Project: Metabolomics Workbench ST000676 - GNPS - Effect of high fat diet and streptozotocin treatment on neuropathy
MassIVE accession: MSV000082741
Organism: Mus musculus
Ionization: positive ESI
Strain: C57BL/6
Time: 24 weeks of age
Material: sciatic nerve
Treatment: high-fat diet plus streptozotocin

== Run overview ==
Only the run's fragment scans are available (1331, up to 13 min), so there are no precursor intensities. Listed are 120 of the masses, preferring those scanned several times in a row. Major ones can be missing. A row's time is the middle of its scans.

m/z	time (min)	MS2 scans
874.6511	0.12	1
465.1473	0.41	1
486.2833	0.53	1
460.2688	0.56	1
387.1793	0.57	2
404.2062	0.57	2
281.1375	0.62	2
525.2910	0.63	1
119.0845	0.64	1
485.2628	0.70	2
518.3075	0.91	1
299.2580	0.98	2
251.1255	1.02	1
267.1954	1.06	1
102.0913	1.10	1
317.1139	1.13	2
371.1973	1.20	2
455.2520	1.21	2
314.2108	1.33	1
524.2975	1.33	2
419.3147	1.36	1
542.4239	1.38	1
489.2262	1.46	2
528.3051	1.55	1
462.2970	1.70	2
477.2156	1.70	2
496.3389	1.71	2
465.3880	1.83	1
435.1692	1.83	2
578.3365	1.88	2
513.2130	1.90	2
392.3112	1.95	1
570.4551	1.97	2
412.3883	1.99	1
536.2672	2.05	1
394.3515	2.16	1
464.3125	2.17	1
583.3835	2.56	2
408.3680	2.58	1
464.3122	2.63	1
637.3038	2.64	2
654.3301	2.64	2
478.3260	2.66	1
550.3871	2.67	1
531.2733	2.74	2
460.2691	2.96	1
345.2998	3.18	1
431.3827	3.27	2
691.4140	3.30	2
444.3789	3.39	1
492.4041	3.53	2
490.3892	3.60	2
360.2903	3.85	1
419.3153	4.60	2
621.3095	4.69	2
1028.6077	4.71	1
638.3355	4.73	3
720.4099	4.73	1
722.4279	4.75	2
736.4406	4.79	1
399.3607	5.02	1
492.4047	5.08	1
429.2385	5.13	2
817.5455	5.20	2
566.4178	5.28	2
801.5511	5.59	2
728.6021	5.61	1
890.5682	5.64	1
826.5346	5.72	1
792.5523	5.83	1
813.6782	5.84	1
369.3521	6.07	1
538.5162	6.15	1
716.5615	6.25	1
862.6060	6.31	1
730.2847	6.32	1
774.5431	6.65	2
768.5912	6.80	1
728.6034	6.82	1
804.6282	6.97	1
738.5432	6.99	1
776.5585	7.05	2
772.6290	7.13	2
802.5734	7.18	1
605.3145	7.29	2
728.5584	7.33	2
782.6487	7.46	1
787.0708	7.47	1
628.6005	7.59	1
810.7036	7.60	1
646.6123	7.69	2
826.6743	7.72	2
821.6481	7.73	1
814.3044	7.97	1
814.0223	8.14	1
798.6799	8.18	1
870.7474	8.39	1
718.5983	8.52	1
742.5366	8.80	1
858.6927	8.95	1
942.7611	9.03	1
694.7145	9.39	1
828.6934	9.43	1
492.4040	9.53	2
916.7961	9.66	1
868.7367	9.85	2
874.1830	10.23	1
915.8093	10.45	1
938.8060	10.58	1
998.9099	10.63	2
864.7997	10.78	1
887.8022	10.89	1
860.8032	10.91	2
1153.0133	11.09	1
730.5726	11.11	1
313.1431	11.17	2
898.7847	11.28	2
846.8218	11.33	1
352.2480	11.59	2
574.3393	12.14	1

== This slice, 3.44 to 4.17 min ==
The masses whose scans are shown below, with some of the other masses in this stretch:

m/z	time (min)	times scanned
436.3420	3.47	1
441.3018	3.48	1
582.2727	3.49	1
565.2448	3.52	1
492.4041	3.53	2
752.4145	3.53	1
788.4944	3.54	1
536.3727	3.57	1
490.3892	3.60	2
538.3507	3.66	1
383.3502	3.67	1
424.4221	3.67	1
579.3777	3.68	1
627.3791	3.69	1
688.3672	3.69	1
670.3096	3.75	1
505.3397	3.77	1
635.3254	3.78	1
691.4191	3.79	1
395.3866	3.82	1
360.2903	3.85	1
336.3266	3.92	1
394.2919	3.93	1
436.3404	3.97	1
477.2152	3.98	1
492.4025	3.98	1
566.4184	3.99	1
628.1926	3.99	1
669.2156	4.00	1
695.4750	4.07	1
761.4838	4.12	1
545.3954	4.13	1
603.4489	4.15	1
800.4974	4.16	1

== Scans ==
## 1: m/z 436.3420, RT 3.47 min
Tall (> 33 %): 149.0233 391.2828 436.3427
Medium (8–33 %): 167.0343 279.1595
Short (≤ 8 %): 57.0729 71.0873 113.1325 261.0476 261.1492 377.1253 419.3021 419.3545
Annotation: Ion C26H46NO4+, likely [M+NH4]+ of C26H42O4; structure open. Class: Benzene and substituted derivatives.
Peak formulas, by exact mass:
  m/z 436.3427 C26H46NO4+ (precursor)
  m/z 391.2828 C24H39O4+ (loss of C2H7N)
  m/z 279.1595 C16H23O4+
  m/z 167.0343 C8H7O4+
  m/z 149.0233 C8H5O3+

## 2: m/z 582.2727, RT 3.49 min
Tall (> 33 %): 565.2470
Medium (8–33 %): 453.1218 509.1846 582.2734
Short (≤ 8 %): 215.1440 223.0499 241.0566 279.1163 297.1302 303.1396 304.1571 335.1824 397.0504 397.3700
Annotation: Tentative composition C29H46NO7P2+.
Peak formulas, by exact mass:
  m/z 582.2734 C29H46NO7P2+ (precursor)
  m/z 565.2470 C29H43O7P2+ (loss of NH3)
  m/z 509.1846 C25H35O7P2+ (loss of C4H11N)
  m/z 453.1218 C21H27O7P2+
  m/z 279.1163 C22H15+
  m/z 223.0499 C4H17O6P2+

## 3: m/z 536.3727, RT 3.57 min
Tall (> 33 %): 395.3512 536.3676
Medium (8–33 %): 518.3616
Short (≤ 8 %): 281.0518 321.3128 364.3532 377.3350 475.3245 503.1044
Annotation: Level 3: LPE 22:1 | C27H54NO7P | [M+H]+. The chain is known only by its carbons and double bonds.
Peak formulas, by exact mass:
  m/z 536.3676 C27H55NO7P+ (precursor)
  m/z 518.3616 C27H53NO6P+ (loss of H2O)
  m/z 395.3512 C25H47O3+

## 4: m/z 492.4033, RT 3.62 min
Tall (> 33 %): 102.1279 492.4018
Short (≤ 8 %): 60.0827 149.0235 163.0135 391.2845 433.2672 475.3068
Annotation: Tentative composition C30H54NO4+.

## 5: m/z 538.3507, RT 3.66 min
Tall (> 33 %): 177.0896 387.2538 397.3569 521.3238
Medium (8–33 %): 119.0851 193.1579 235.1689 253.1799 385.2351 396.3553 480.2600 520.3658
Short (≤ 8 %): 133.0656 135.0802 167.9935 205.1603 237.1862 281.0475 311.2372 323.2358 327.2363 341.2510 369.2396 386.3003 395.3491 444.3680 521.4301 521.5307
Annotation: Neutral losses: NH3 to 521.3238. Small ions: 119.0851 C9H11+. No formula scored well. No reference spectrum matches.

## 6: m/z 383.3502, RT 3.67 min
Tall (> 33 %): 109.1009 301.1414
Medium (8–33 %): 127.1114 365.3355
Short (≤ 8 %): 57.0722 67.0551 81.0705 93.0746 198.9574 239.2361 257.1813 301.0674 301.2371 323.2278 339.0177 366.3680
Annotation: Tentative composition C24H47O3+.

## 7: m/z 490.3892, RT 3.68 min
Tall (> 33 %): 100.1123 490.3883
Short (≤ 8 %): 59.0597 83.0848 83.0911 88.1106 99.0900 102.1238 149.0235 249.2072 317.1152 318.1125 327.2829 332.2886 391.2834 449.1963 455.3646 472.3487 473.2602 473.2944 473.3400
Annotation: Tentative composition C30H52NO4+. This scan alone may not settle the call.
Peak formulas, by exact mass:
  m/z 490.3883 C30H52NO4+ (precursor)
  m/z 391.2834 C24H39O4+ (loss of C6H13N)
  m/z 100.1123 C6H14N+
  m/z 83.0848 C6H11+

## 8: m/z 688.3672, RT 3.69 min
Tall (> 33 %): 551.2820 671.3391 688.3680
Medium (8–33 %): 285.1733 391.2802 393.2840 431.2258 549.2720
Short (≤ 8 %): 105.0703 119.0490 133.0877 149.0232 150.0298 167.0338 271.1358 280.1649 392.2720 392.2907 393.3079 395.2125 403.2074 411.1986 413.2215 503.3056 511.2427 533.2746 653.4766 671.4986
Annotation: Neutral losses: NH3 to 671.3391. Small ions: 105.0703 C8H9+. No formula scored well. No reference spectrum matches.

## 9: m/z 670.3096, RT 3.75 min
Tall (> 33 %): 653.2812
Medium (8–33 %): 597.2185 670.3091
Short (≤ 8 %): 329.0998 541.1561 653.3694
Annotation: Neutral losses: NH3 to 653.2812. Formula candidates: C32H48NO14+, score 0.31. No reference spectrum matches.

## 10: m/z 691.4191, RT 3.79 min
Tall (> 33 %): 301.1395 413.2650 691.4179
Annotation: Tentative composition C40H60NaO8+.
Peak formulas, by exact mass:
  m/z 691.4179 C40H60NaO8+ (precursor)
  m/z 413.2650 C24H38NaO4+
  m/z 301.1395 C16H22NaO4+

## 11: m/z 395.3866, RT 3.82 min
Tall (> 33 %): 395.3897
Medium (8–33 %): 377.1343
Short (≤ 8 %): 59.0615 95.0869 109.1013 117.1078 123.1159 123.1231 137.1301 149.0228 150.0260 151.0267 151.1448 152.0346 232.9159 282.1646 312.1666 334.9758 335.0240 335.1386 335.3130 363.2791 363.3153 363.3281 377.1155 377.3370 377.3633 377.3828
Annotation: Tentative composition C26H51O2+. This scan alone may not settle the call.

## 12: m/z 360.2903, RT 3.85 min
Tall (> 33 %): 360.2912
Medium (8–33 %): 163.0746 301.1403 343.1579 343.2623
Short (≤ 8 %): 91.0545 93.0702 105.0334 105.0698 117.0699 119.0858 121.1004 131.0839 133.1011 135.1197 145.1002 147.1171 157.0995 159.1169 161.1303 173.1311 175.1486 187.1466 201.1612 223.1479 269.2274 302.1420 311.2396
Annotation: Tentative composition C23H38NO2+. This scan alone may not settle the call.
Peak formulas, by exact mass:
  m/z 360.2912 C23H38NO2+ (precursor)
  m/z 343.2623 C23H35O2+ (loss of NH3)
  m/z 269.2274 C20H29+ (loss of C3H9NO2)
  m/z 175.1486 C13H19+
  m/z 163.0746 C10H11O2+
  m/z 159.1169 C12H15+
  m/z 147.1171 C11H15+
  m/z 145.1002 C11H13+
  m/z 133.1011 C10H13+
  m/z 121.1004 C9H13+
  m/z 119.0858 C9H11+
  m/z 117.0699 C9H9+
  m/z 105.0698 C8H9+
  m/z 105.0334 C7H5O+
  m/z 93.0702 C7H9+
  m/z 91.0545 C7H7+

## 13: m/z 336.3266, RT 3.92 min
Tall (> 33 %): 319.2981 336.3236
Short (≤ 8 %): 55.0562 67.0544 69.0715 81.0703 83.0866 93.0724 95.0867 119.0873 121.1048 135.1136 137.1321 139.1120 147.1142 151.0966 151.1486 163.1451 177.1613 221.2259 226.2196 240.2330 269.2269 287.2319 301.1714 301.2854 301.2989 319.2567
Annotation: Tentative composition C22H42NO+.
Peak formulas, by exact mass:
  m/z 336.3236 C22H42NO+ (precursor)
  m/z 319.2981 C22H39O+ (loss of NH3)
  m/z 240.2330 C15H30NO+ (loss of C7H12)
  m/z 221.2259 C16H29+
  m/z 151.1486 C11H19+
  m/z 139.1120 C9H15O+
  m/z 137.1321 C10H17+
  m/z 81.0703 C6H9+
  m/z 67.0544 C5H7+

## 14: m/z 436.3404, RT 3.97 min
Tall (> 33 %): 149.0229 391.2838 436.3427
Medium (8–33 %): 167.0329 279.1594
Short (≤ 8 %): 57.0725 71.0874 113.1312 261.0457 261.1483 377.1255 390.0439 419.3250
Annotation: Ion C26H46NO4+, likely [M+NH4]+ of C26H42O4; structure open.
Peak formulas, by exact mass:
  m/z 436.3427 C26H46NO4+ (precursor)
  m/z 391.2838 C24H39O4+ (loss of C2H7N)
  m/z 279.1594 C16H23O4+
  m/z 167.0329 C8H7O4+
  m/z 149.0229 C8H5O3+

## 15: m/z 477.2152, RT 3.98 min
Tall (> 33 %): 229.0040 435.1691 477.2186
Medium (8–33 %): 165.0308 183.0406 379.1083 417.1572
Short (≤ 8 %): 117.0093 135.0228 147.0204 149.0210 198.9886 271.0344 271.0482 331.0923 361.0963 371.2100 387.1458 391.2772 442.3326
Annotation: Tentative composition C22H39O7P2+. Class: Benzene and substituted derivatives.
Peak formulas, by exact mass:
  m/z 477.2186 C22H39O7P2+ (precursor)
  m/z 435.1691 C19H33O7P2+ (loss of C3H6)
  m/z 417.1572 C19H31O6P2+ (loss of C3H8O)
  m/z 379.1083 C15H25O7P2+ (loss of C7H14)
  m/z 165.0308 C5H10O4P+
  m/z 147.0204 C5H8O3P+

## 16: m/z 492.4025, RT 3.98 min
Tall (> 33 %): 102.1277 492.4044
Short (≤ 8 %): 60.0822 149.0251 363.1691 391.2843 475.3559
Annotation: Tentative composition C30H54NO4+.

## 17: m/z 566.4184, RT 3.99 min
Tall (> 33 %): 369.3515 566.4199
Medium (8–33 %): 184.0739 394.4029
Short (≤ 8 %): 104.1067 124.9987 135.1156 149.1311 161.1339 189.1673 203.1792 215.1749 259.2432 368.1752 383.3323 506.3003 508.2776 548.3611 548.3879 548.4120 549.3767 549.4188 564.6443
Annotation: Tentatively the lipid LPC 21:0 (C29H60NO7P, [M+H]+).
Peak formulas, by exact mass:
  m/z 566.4199 C29H61NO7P+ (precursor)
  m/z 394.4029 C26H52NO+
  m/z 369.3515 C27H45+
  m/z 184.0739 C5H15NO4P+
  m/z 104.1067 C5H14NO+

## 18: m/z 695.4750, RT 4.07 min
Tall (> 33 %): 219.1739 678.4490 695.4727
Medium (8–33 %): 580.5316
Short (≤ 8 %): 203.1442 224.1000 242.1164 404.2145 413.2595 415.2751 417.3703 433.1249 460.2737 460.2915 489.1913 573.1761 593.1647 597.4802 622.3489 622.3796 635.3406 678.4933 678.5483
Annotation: Tentative composition C40H63N4O6+.
Peak formulas, by exact mass:
  m/z 695.4727 C40H63N4O6+ (precursor)
  m/z 678.4490 C40H60N3O6+ (loss of NH3)
  m/z 242.1164 C15H16NO2+
  m/z 219.1739 C15H23O+

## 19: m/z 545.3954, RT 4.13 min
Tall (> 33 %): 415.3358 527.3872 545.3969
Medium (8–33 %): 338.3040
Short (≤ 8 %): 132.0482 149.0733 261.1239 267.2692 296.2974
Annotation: Ion C29H57N2O5S+, likely [M+H]+ of C29H56N2O5S; structure open. Class: Fatty Acyls.
Structure candidates for C29H56N2O5S [M+H]+, most likely first:
  CCCCCCCCCCCCCCCCCC(=O)SCCNC(=O)CCNC(=O)C(O)C(C)(C)CO (in silico): 0.17
  none of these: 0.83
Peak formulas, by exact mass:
  m/z 545.3969 C29H57N2O5S+ (precursor)
  m/z 527.3872 C29H55N2O4S+ (loss of H2O)
  m/z 415.3358 C23H47N2O2S+
  m/z 338.3040 C21H40NO2+
  m/z 149.0733 C5H13N2OS+

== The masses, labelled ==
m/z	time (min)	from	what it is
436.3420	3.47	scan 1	probably C26H42O4 [M+NH4]+
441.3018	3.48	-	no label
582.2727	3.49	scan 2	tentatively C29H46NO7P2+
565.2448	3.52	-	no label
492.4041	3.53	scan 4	tentatively C30H54NO4+
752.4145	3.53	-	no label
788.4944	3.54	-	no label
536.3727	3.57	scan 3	LPE 22:1, C27H54NO7P [M+H]+
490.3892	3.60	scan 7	tentatively C30H52NO4+
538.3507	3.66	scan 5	no label
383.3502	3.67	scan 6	tentatively C24H47O3+
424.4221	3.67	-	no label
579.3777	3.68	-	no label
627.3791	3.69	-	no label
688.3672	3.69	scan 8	no label
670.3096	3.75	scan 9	no label
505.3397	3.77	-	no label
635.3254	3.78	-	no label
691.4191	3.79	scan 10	tentatively C40H60NaO8+
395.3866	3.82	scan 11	tentatively C26H51O2+
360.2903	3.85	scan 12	tentatively C23H38NO2+
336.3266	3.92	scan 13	tentatively C22H42NO+
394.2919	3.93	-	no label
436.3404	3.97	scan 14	probably C26H42O4 [M+NH4]+
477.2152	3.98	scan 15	tentatively C22H39O7P2+
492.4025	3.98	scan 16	tentatively C30H54NO4+
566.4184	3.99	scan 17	tentatively LPC 21:0, C29H60NO7P [M+H]+
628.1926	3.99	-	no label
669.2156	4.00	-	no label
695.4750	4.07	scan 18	tentatively C40H63N4O6+
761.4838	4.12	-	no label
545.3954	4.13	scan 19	probably C29H56N2O5S [M+H]+
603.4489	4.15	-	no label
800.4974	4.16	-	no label